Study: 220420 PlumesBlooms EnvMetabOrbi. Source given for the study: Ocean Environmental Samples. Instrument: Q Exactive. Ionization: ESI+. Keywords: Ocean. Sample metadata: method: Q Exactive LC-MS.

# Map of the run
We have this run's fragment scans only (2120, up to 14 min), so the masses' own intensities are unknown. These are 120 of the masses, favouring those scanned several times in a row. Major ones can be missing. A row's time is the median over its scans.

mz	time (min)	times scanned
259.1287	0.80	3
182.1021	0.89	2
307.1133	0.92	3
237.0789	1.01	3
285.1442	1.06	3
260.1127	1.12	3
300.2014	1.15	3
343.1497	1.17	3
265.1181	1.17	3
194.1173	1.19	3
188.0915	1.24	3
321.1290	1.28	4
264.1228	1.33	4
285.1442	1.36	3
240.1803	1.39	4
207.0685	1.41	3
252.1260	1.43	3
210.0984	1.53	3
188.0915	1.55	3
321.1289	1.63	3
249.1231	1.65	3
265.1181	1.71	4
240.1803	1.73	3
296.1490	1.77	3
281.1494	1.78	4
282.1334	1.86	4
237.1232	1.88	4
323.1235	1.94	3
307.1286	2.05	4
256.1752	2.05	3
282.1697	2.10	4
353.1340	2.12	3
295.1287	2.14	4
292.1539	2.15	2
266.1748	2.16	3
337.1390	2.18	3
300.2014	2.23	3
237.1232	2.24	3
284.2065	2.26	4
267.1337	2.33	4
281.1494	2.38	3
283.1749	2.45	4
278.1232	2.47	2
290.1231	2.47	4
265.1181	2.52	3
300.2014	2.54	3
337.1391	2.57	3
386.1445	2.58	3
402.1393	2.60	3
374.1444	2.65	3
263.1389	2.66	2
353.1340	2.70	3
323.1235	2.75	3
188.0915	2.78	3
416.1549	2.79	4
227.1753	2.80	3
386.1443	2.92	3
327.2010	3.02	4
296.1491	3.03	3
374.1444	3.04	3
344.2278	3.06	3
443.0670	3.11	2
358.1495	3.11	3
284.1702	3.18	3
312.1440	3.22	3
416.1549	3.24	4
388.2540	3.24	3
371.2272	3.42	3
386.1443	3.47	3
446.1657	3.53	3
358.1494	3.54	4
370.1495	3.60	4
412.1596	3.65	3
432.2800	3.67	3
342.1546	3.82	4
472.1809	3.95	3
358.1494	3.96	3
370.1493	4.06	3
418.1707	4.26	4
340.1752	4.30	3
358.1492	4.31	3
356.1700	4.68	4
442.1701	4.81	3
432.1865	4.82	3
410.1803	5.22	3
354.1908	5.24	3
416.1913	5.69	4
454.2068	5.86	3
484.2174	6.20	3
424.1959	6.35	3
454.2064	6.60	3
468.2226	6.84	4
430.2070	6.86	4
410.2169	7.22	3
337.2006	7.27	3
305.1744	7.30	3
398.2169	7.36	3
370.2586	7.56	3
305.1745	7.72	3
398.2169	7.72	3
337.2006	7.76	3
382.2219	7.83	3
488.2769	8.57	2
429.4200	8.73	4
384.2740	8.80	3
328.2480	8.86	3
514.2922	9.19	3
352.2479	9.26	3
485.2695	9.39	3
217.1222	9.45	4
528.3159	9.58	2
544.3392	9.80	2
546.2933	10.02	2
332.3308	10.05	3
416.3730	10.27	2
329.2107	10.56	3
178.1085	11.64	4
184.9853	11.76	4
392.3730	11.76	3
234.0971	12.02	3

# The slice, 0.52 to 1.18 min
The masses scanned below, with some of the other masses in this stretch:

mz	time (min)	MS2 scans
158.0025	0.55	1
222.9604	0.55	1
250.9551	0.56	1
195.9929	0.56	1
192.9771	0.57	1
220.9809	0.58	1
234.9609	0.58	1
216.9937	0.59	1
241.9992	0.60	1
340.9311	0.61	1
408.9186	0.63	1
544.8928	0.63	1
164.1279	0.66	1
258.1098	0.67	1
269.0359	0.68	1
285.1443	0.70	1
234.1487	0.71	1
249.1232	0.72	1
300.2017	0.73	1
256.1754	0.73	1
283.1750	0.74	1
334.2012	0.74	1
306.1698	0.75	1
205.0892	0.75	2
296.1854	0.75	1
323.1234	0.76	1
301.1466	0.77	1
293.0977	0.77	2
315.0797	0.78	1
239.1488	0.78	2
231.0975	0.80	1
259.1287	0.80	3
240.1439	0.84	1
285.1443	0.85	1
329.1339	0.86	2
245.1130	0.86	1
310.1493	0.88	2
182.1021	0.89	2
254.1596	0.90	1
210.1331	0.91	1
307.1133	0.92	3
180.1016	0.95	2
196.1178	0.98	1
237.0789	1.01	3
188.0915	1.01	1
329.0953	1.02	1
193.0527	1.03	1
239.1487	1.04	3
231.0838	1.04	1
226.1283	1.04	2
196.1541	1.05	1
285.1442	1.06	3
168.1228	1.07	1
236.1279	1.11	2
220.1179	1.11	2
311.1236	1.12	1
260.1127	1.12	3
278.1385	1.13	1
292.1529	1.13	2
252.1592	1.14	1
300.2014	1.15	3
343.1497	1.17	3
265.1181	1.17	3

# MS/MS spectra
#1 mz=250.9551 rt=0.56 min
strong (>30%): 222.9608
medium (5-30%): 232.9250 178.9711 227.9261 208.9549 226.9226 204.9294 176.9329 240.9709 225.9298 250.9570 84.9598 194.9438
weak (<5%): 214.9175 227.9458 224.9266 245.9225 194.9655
Likely inorganic or metal-containing ion.

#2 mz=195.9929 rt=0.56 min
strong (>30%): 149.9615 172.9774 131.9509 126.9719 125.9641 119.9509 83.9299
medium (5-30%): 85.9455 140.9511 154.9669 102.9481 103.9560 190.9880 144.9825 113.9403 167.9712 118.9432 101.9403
Likely inorganic or metal-containing ion.

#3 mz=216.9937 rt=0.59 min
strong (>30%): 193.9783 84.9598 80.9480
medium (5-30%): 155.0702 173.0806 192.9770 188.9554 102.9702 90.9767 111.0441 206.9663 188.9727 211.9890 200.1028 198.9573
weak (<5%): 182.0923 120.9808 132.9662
Likely inorganic or metal-containing ion.

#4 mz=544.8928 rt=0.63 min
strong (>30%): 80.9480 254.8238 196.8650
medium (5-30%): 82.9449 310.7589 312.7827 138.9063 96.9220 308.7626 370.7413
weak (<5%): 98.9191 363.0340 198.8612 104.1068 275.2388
Likely inorganic or metal-containing ion.

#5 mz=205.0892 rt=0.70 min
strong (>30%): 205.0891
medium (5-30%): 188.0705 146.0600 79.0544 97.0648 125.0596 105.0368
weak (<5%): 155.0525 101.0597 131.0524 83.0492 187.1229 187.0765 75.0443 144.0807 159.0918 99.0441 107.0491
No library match. No formula scored well. Low-mass fragments fit 101.0597 C5H9O2+, 99.0441 C5H7O2+, 97.0648 C6H9O+, 83.0492 C5H7O+, 75.0443 C3H7O2+.

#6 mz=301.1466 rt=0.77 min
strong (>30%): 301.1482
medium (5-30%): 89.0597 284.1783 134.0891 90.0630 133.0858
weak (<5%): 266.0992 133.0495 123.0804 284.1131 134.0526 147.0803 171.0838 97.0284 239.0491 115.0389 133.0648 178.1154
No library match. No formula scored well. Low-mass fragments fit 133.0858 C6H13O3+, 133.0495 C5H9O4+, 123.0804 C8H11O+, 115.0389 C5H7O3+, 97.0284 C5H5O2+, 89.0597 C4H9O2+. Often a marker: 133.0858 (polyethylene glycol unit), 89.0597 (polyethylene glycol unit); isomers are possible.

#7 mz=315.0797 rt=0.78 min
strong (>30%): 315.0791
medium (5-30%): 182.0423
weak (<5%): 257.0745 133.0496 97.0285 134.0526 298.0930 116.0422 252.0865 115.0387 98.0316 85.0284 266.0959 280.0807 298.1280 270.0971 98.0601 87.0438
[M+Na]+ of C10H16N2O8; best candidate, uncertain: EDTA, O=C(O)CN(CCN(CC(=O)O)CC(=O)O)CC(=O)O. Likely class: Carboxylic acids and derivatives.
Fragment ions: 85.0284 = C4H5O2+; 87.0438 = C4H7O2+; 97.0285 = C5H5O2+; 98.0601 = C5H8NO+; 115.0387 = C5H7O3+; 133.0496 = C5H9O4+; 182.0423 = C6H9NNaO4+; 257.0745 = C8H14N2NaO6+ (loss of C2H2O2); 315.0791 = C10H16N2NaO8+ precursor
Structure candidates for C10H16N2O8 [M+Na]+, most likely first: EDTA, O=C(O)CN(CCN(CC(=O)O)CC(=O)O)CC(=O)O, p=62%; none of these, p=38%

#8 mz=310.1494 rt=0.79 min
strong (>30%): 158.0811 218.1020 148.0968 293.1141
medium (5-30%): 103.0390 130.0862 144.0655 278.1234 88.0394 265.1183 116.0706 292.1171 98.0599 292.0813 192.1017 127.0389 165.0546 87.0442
C12H24NO8+; most likely C12H23NO8 as [M+H]+. No structure assigned.
Fragment ions: 87.0442 = C4H7O2+; 88.0394 = C3H6NO2+; 98.0599 = C5H8NO+; 103.0390 = C4H7O3+; 116.0706 = C5H10NO2+; 127.0389 = C6H7O3+; 130.0862 = C6H12NO2+; 144.0655 = C6H10NO3+; 148.0968 = C6H14NO3+; 158.0811 = C7H12NO3+; 165.0546 = C9H9O3+; 192.1017 = C11H14NO2+; 218.1020 = C9H16NO5+ (loss of C3H8O3); 278.1234 = C11H20NO7+ (loss of CH4O)
Structure candidates for C12H23NO8 [M+H]+, most likely first: COC1OC(CC2(CO)NCC(O)C2O)C(O)C(O)C1O, p=7%; COC1OC(CN2CC(O)C(O)C2CO)C(O)C(O)C1O, p=5%; none of these, p=88%

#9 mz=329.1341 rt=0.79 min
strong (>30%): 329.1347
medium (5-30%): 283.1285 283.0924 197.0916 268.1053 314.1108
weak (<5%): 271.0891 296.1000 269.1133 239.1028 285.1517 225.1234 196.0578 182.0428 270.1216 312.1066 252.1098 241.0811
[M+H]+ of C14H20N2O7; best candidate, uncertain: CC=C(NC1=C(OC)C(=NCC(=O)O)CC(O)(CO)C1)C(=O)O.
Fragment ions: 197.0916 = C9H13N2O3+; 225.1234 = C11H17N2O3+; 239.1028 = C11H15N2O4+ (loss of C3H6O3); 241.0811 = C10H13N2O5+ (loss of C4H8O2); 252.1098 = C12H16N2O4+•; 268.1053 = C12H16N2O5+•; 269.1133 = C12H17N2O5+ (loss of C2H4O2); 270.1216 = C12H18N2O5+•; 283.0924 = C12H15N2O6+ (loss of C2H6O); 283.1285 = C13H19N2O5+ (loss of CH2O2); 296.1000 = C13H16N2O6+•; 314.1108 = C13H18N2O7+•; 329.1347 = C14H21N2O7+ precursor
Structure candidates for C14H20N2O7 [M+H]+, most likely first: CC=C(NC1=C(OC)C(=NCC(=O)O)CC(O)(CO)C1)C(=O)O, p=55%; COC1=C(NCC(=O)O)CC(=CO)C=C1NC(C(=O)O)C(C)O, p=9%; none of these, p=36%

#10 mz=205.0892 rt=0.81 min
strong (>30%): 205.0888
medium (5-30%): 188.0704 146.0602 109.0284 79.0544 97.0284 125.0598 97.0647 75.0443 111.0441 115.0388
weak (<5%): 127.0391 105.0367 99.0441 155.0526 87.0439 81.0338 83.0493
Best ion formula, uncertain: C9H17O3S+. The call may need more than this one scan.
Fragment ions: 75.0443 = C3H7O2+; 79.0544 = C6H7+; 81.0338 = C5H5O+; 83.0493 = C5H7O+; 87.0439 = C4H7O2+; 97.0284 = C5H5O2+; 97.0647 = C6H9O+; 99.0441 = C5H7O2+; 105.0367 = C4H9OS+; 109.0284 = C6H5O2+; 111.0441 = C6H7O2+; 115.0388 = C5H7O3+ (loss of C4H10S); 125.0598 = C7H9O2+; 127.0391 = C6H7O3+; 155.0526 = C8H11OS+; 205.0888 = C9H17O3S+ precursor

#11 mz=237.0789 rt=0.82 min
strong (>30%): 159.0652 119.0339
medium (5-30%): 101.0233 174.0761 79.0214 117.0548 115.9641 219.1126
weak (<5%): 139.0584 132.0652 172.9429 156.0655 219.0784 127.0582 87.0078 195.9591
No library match. Ranked ion formulas (unconfirmed): C9H17O5S+, score 0.74. If right, neutral C9H16O5S, [M+H]+. Under C9H17O5S+: assigned product ions: 159.0652 C7H11O4+, 119.0339 C4H7O4+, 117.0548 C5H9O3+, 101.0233 C4H5O3+, 79.0214 C2H7OS+.

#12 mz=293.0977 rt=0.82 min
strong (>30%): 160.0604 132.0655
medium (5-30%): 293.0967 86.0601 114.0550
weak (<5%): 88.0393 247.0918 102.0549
Comes out with scan 7, and the two masses fit one molecule, C10H16N2O8, as [M+Na]+ there and [M+H]+ here. [M+H]+ of EDTA (C10H16N2O8); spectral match. O=C(O)CN(CCN(CC(=O)O)CC(=O)O)CC(=O)O. Class: Organic acids and derivatives / Carboxylic acids and derivatives.
Fragment ions: 86.0601 = C4H8NO+; 88.0393 = C3H6NO2+; 102.0549 = C4H8NO2+; 114.0550 = C5H8NO2+; 132.0655 = C5H10NO3+; 160.0604 = C6H10NO4+; 247.0918 = C9H15N2O6+ (loss of CH2O2); 293.0967 = C10H17N2O8+ precursor

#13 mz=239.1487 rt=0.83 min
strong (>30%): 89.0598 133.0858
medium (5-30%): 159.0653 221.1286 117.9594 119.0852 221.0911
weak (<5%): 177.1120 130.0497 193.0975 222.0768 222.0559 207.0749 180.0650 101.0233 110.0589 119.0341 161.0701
Likely pentaethylene glycol, OCCOCCOCCOCCOCCO (C10H22O6, [M+H]+). Likely class: Organooxygen compounds.
Fragment ions: 89.0598 = C4H9O2+; 119.0852 = C9H11+; 133.0858 = C6H13O3+; 159.0653 = C7H11O4+; 177.1120 = C8H17O4+ (loss of C2H6O2)
Structure candidates for C10H22O6 [M+H]+, most likely first: pentaethylene glycol, OCCOCCOCCOCCOCCO, p=81%; none of these, p=19%

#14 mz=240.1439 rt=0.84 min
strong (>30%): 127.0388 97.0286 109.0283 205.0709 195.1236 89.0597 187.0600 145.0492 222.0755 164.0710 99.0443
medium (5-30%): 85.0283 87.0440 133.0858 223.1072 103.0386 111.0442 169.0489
Best ion formula, uncertain: C9H22NO6+. The call may need more than this one scan.
Fragment ions: 85.0283 = C4H5O2+; 87.0440 = C4H7O2+; 89.0597 = C4H9O2+; 97.0286 = C5H5O2+; 99.0443 = C5H7O2+; 103.0386 = C4H7O3+; 109.0283 = C6H5O2+; 111.0442 = C6H7O2+; 127.0388 = C6H7O3+; 133.0858 = C6H13O3+; 145.0492 = C6H9O4+; 195.1236 = C8H19O5+ (loss of CH3NO)

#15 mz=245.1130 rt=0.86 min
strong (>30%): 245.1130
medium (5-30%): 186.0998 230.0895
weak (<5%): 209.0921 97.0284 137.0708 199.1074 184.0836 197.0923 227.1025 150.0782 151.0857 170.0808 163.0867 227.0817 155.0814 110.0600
Likely Palythine, COC1=C(NCC(=O)O)CC(O)(CO)CC1=N (C10H16N2O5, [M+H]+). Likely class: Carboxylic acids and derivatives.
Fragment ions: 97.0284 = C5H5O2+; 137.0708 = C7H9N2O+; 151.0857 = C8H11N2O+ (loss of C2H6O4); 170.0808 = C8H12NO3+ (loss of C2H5NO2); 197.0923 = C9H13N2O3+ (loss of CH4O2); 199.1074 = C9H15N2O3+ (loss of CH2O2); 209.0921 = C10H13N2O3+ (loss of 2 H2O); 227.1025 = C10H15N2O4+ (loss of H2O); 230.0895 = C9H14N2O5+•; 245.1130 = C10H17N2O5+ precursor
Structure candidates for C10H16N2O5 [M+H]+, most likely first: Palythine, COC1=C(NCC(=O)O)CC(O)(CO)CC1=N, p=79%; none of these, p=21%

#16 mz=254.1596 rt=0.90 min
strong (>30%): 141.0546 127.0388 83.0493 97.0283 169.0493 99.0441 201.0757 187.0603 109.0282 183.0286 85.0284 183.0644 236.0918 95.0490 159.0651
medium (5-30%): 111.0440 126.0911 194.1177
Best ion formula, uncertain: C10H24NO6+. The call may need more than this one scan.
Fragment ions: 83.0493 = C5H7O+; 85.0284 = C4H5O2+; 95.0490 = C6H7O+; 97.0283 = C5H5O2+; 99.0441 = C5H7O2+; 109.0282 = C6H5O2+; 111.0440 = C6H7O2+; 127.0388 = C6H7O3+; 141.0546 = C7H9O3+; 159.0651 = C7H11O4+

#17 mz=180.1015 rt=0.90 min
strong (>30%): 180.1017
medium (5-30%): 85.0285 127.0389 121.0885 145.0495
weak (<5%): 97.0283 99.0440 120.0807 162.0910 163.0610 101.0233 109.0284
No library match. No formula scored well. Low-mass fragments fit 99.0440 C5H7O2+, 97.0283 C5H5O2+, 85.0285 C4H5O2+.

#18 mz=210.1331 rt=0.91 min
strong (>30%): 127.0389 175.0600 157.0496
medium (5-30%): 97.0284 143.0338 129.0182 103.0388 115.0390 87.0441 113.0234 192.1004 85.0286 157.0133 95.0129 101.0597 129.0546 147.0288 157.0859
Best ion formula, uncertain: C8H20NO5+. This ion alone may not settle the call.

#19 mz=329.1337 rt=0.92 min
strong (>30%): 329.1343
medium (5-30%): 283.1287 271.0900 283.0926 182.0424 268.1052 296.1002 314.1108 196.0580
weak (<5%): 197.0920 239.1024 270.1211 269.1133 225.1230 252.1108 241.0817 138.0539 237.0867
[M+H]+ of C14H20N2O7; best candidate, uncertain: CC=C(NC1=C(OC)C(=NCC(=O)O)CC(O)(CO)C1)C(=O)O.
Fragment ions: 197.0920 = C9H13N2O3+; 225.1230 = C11H17N2O3+; 237.0867 = C11H13N2O4+ (loss of C3H8O3); 239.1024 = C11H15N2O4+ (loss of C3H6O3); 241.0817 = C10H13N2O5+ (loss of C4H8O2); 252.1108 = C12H16N2O4+•; 268.1052 = C12H16N2O5+•; 269.1133 = C12H17N2O5+ (loss of C2H4O2); 270.1211 = C12H18N2O5+•; 283.0926 = C12H15N2O6+ (loss of C2H6O); 283.1287 = C13H19N2O5+ (loss of CH2O2); 296.1002 = C13H16N2O6+•; 314.1108 = C13H18N2O7+•; 329.1343 = C14H21N2O7+ precursor
Structure candidates for C14H20N2O7 [M+H]+, most likely first: CC=C(NC1=C(OC)C(=NCC(=O)O)CC(O)(CO)C1)C(=O)O, p=56%; COC1=C(NCC(=O)O)CC(=CO)C=C1NC(C(=O)O)C(C)O, p=9%; none of these, p=35%

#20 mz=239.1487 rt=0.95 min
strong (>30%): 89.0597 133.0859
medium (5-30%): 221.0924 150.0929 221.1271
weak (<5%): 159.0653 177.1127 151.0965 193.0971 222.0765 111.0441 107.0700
Likely pentaethylene glycol, OCCOCCOCCOCCOCCO (C10H22O6, [M+H]+). Likely class: Organooxygen compounds.
Fragment ions: 89.0597 = C4H9O2+; 133.0859 = C6H13O3+; 159.0653 = C7H11O4+; 177.1127 = C8H17O4+ (loss of C2H6O2)
Structure candidates for C10H22O6 [M+H]+, most likely first: pentaethylene glycol, OCCOCCOCCOCCOCCO, p=82%; none of these, p=18%

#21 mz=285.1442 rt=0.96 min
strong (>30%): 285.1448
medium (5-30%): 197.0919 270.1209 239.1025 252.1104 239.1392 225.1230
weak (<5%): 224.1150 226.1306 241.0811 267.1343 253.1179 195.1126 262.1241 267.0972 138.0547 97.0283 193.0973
Likely Palythene, CC=CNC1=C(OC)C(=NCC(=O)O)CC(O)(CO)C1 (C13H20N2O5, [M+H]+). Likely class: Carboxylic acids and derivatives.
Fragment ions: 97.0283 = C5H5O2+; 138.0547 = C7H8NO2+; 193.0973 = C10H13N2O2+ (loss of C3H8O3); 195.1126 = C10H15N2O2+ (loss of C3H6O3); 197.0919 = C9H13N2O3+ (loss of C4H8O2); 224.1150 = C11H16N2O3+•; 225.1230 = C11H17N2O3+ (loss of C2H4O2); 226.1306 = C11H18N2O3+•; 239.1025 = C11H15N2O4+ (loss of C2H6O); 239.1392 = C12H19N2O3+ (loss of CH2O2); 241.0811 = C10H13N2O5+ (loss of C3H8); 252.1104 = C12H16N2O4+•; 253.1179 = C12H17N2O4+ (loss of CH4O); 267.1343 = C13H19N2O4+ (loss of H2O); 270.1209 = C12H18N2O5+•; 285.1448 = C13H21N2O5+ precursor
Structure candidates for C13H20N2O5 [M+H]+, most likely first: Palythene, CC=CNC1=C(OC)C(=NCC(=O)O)CC(O)(CO)C1, p=76%; none of these, p=24%

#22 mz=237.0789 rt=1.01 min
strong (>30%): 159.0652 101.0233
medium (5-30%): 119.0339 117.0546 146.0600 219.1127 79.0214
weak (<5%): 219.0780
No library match. Ranked ion formulas (unconfirmed): C9H17O5S+, score 0.84. If right, neutral C9H16O5S, [M+H]+. Under C9H17O5S+: assigned product ions: 159.0652 C7H11O4+, 119.0339 C4H7O4+, 117.0546 C5H9O3+, 101.0233 C4H5O3+, 79.0214 C2H7OS+.

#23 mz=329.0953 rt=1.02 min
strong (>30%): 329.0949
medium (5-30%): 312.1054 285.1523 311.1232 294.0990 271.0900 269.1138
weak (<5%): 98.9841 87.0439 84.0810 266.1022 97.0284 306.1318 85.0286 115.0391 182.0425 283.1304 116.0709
Ion formula C11H18N2NaO8+; adduct and structure open. This ion alone may not settle the call.

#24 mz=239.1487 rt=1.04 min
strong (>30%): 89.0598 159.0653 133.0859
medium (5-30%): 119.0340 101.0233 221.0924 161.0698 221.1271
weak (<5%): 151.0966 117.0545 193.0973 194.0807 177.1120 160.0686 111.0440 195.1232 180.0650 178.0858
Likely pentaethylene glycol, OCCOCCOCCOCCOCCO (C10H22O6, [M+H]+).
Fragment ions: 89.0598 = C4H9O2+; 101.0233 = C4H5O3+; 119.0340 = C4H7O4+; 133.0859 = C6H13O3+; 159.0653 = C7H11O4+
Structure candidates for C10H22O6 [M+H]+, most likely first: pentaethylene glycol, OCCOCCOCCOCCOCCO, p=81%; none of these, p=19%

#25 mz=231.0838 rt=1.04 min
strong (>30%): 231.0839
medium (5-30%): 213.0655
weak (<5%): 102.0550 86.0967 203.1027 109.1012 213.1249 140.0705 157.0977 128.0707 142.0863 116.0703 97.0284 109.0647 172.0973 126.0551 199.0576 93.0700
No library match. No formula scored well. Precursor loses CH4O to 199.0576. Low-mass fragments fit 140.0705 C7H10NO2+, 128.0707 C6H10NO2+, 126.0551 C6H8NO2+, 102.0550 C4H8NO2+, 93.0700 C7H9+.

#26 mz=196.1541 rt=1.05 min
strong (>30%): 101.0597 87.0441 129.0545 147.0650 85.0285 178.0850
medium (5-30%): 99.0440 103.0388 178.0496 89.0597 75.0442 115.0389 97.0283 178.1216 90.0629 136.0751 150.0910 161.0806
Best ion formula, uncertain: C8H22NO4+.
Fragment ions: 75.0442 = C3H7O2+; 85.0285 = C4H5O2+; 87.0441 = C4H7O2+; 89.0597 = C4H9O2+; 99.0440 = C5H7O2+; 101.0597 = C5H9O2+; 103.0388 = C4H7O3+

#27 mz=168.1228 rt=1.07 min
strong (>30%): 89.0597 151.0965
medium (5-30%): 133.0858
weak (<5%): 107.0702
Likely Triethylene glycol, OCCOCCOCCO (C6H14O4, [M+NH4]+). Likely class: Organooxygen compounds.
Fragment ions: 89.0597 = C4H9O2+; 107.0702 = C4H11O3+ (loss of C2H7NO); 133.0858 = C6H13O3+ (loss of H2O + NH3); 151.0965 = C6H15O4+ (loss of NH3)
Structure candidates for C6H14O4 [M+NH4]+, most likely first: Triethylene glycol, OCCOCCOCCO, p=81%; none of these, p=19%

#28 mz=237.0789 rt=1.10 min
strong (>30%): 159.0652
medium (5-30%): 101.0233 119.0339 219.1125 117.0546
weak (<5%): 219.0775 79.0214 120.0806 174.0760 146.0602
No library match. Ranked ion formulas (unconfirmed): C9H17O5S+, score 0.63. If right, neutral C9H16O5S, [M+H]+. Under C9H17O5S+: assigned ions: 159.0652 C7H11O4+, 119.0339 C4H7O4+, 117.0546 C5H9O3+, 101.0233 C4H5O3+, 79.0214 C2H7OS+.

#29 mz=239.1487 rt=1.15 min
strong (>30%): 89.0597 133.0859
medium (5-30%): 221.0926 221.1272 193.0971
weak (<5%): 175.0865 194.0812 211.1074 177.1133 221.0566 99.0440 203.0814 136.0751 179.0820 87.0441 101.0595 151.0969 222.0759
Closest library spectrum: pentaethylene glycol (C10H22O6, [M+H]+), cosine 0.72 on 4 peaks; too weak to name it. Ranked ion formulas (unconfirmed): C10H23O6+, score 0.58. If right, neutral C10H22O6, [M+H]+. Under C10H23O6+: peaks explained: 133.0859 C6H13O3+, 89.0597 C4H9O2+.

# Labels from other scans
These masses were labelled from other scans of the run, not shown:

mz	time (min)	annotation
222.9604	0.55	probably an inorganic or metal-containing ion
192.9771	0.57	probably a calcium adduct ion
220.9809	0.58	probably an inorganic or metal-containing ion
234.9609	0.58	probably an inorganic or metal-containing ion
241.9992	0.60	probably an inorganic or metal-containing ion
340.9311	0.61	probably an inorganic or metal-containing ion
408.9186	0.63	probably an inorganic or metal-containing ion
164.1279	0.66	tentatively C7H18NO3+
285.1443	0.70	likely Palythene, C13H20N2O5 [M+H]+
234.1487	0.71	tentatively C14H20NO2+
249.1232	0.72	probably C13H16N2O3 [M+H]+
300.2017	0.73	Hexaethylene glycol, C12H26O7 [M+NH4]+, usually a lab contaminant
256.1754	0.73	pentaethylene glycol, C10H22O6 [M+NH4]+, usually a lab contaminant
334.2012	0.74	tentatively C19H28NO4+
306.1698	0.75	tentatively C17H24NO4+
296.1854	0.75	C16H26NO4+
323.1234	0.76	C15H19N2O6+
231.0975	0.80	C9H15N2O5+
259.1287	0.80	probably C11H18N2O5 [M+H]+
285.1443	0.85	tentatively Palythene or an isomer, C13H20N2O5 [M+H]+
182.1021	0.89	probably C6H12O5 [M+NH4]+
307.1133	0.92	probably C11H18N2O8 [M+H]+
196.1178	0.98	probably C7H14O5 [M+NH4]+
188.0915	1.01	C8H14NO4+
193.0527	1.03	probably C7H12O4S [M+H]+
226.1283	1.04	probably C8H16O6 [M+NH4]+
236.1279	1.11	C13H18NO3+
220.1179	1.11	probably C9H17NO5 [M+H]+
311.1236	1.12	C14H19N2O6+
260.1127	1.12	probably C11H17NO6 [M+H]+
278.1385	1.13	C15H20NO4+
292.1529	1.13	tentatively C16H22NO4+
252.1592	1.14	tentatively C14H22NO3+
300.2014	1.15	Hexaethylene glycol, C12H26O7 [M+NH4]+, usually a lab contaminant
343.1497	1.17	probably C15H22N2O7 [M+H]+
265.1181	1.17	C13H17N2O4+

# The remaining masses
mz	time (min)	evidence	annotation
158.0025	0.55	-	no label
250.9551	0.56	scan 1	probably an inorganic or metal-containing ion
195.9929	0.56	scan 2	probably an inorganic or metal-containing ion
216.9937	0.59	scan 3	probably an inorganic or metal-containing ion
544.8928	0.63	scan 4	probably an inorganic or metal-containing ion
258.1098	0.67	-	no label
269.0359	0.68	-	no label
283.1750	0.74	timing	probably [M+H]+ of the molecule that gives 300.2017 (Hexaethylene glycol), usually a lab contaminant
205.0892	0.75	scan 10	tentatively C9H17O3S+
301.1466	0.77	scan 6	no label
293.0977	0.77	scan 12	putatively EDTA, C10H16N2O8 [M+H]+, usually a lab contaminant
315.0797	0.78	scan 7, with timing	probably [M+Na]+ of the molecule that gives 293.0977 (putatively EDTA), usually a lab contaminant
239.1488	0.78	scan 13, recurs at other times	likely pentaethylene glycol, C10H22O6 [M+H]+, usually a lab contaminant (perhaps background, or a peak's tail)
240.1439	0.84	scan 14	tentatively C9H22NO6+
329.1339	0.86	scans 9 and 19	tentatively CC=C(NC1=C(OC)C(=NCC(=O)O)CC(O)(CO)C1)C(=O)O, C14H20N2O7 [M+H]+
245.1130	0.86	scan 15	likely Palythine, C10H16N2O5 [M+H]+
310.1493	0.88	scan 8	probably C12H23NO8 [M+H]+
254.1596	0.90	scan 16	tentatively C10H24NO6+
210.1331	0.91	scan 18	tentatively C8H20NO5+
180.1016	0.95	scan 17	no label
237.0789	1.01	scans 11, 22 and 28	no label
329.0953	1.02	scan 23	probably C11H18N2NaO8+
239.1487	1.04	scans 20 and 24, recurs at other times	likely pentaethylene glycol, C10H22O6 [M+H]+, usually a lab contaminant (perhaps background, or a peak's tail)
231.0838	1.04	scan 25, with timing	probably [M+Na]+ of the molecule that gives 226.1283 (C8H16O6)
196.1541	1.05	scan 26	tentatively C8H22NO4+
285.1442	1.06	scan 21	likely Palythene, C13H20N2O5 [M+H]+
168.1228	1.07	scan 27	likely Triethylene glycol, C6H14O4 [M+NH4]+, usually a lab contaminant

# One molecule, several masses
- At 0.73 min, 2 masses probably come from one molecule, Hexaethylene glycol (C12H26O7), usually a lab contaminant: 300.2017 [M+NH4]+ and 283.1750 [M+H]+.
- At 0.77 min, 2 masses probably come from one molecule, putatively EDTA (C10H16N2O8), usually a lab contaminant: 293.0977 [M+H]+ and 315.0797 [M+Na]+.
- At 1.04 min, 2 masses probably come from one molecule, C8H16O6: 226.1283 [M+NH4]+ and 231.0838 [M+Na]+.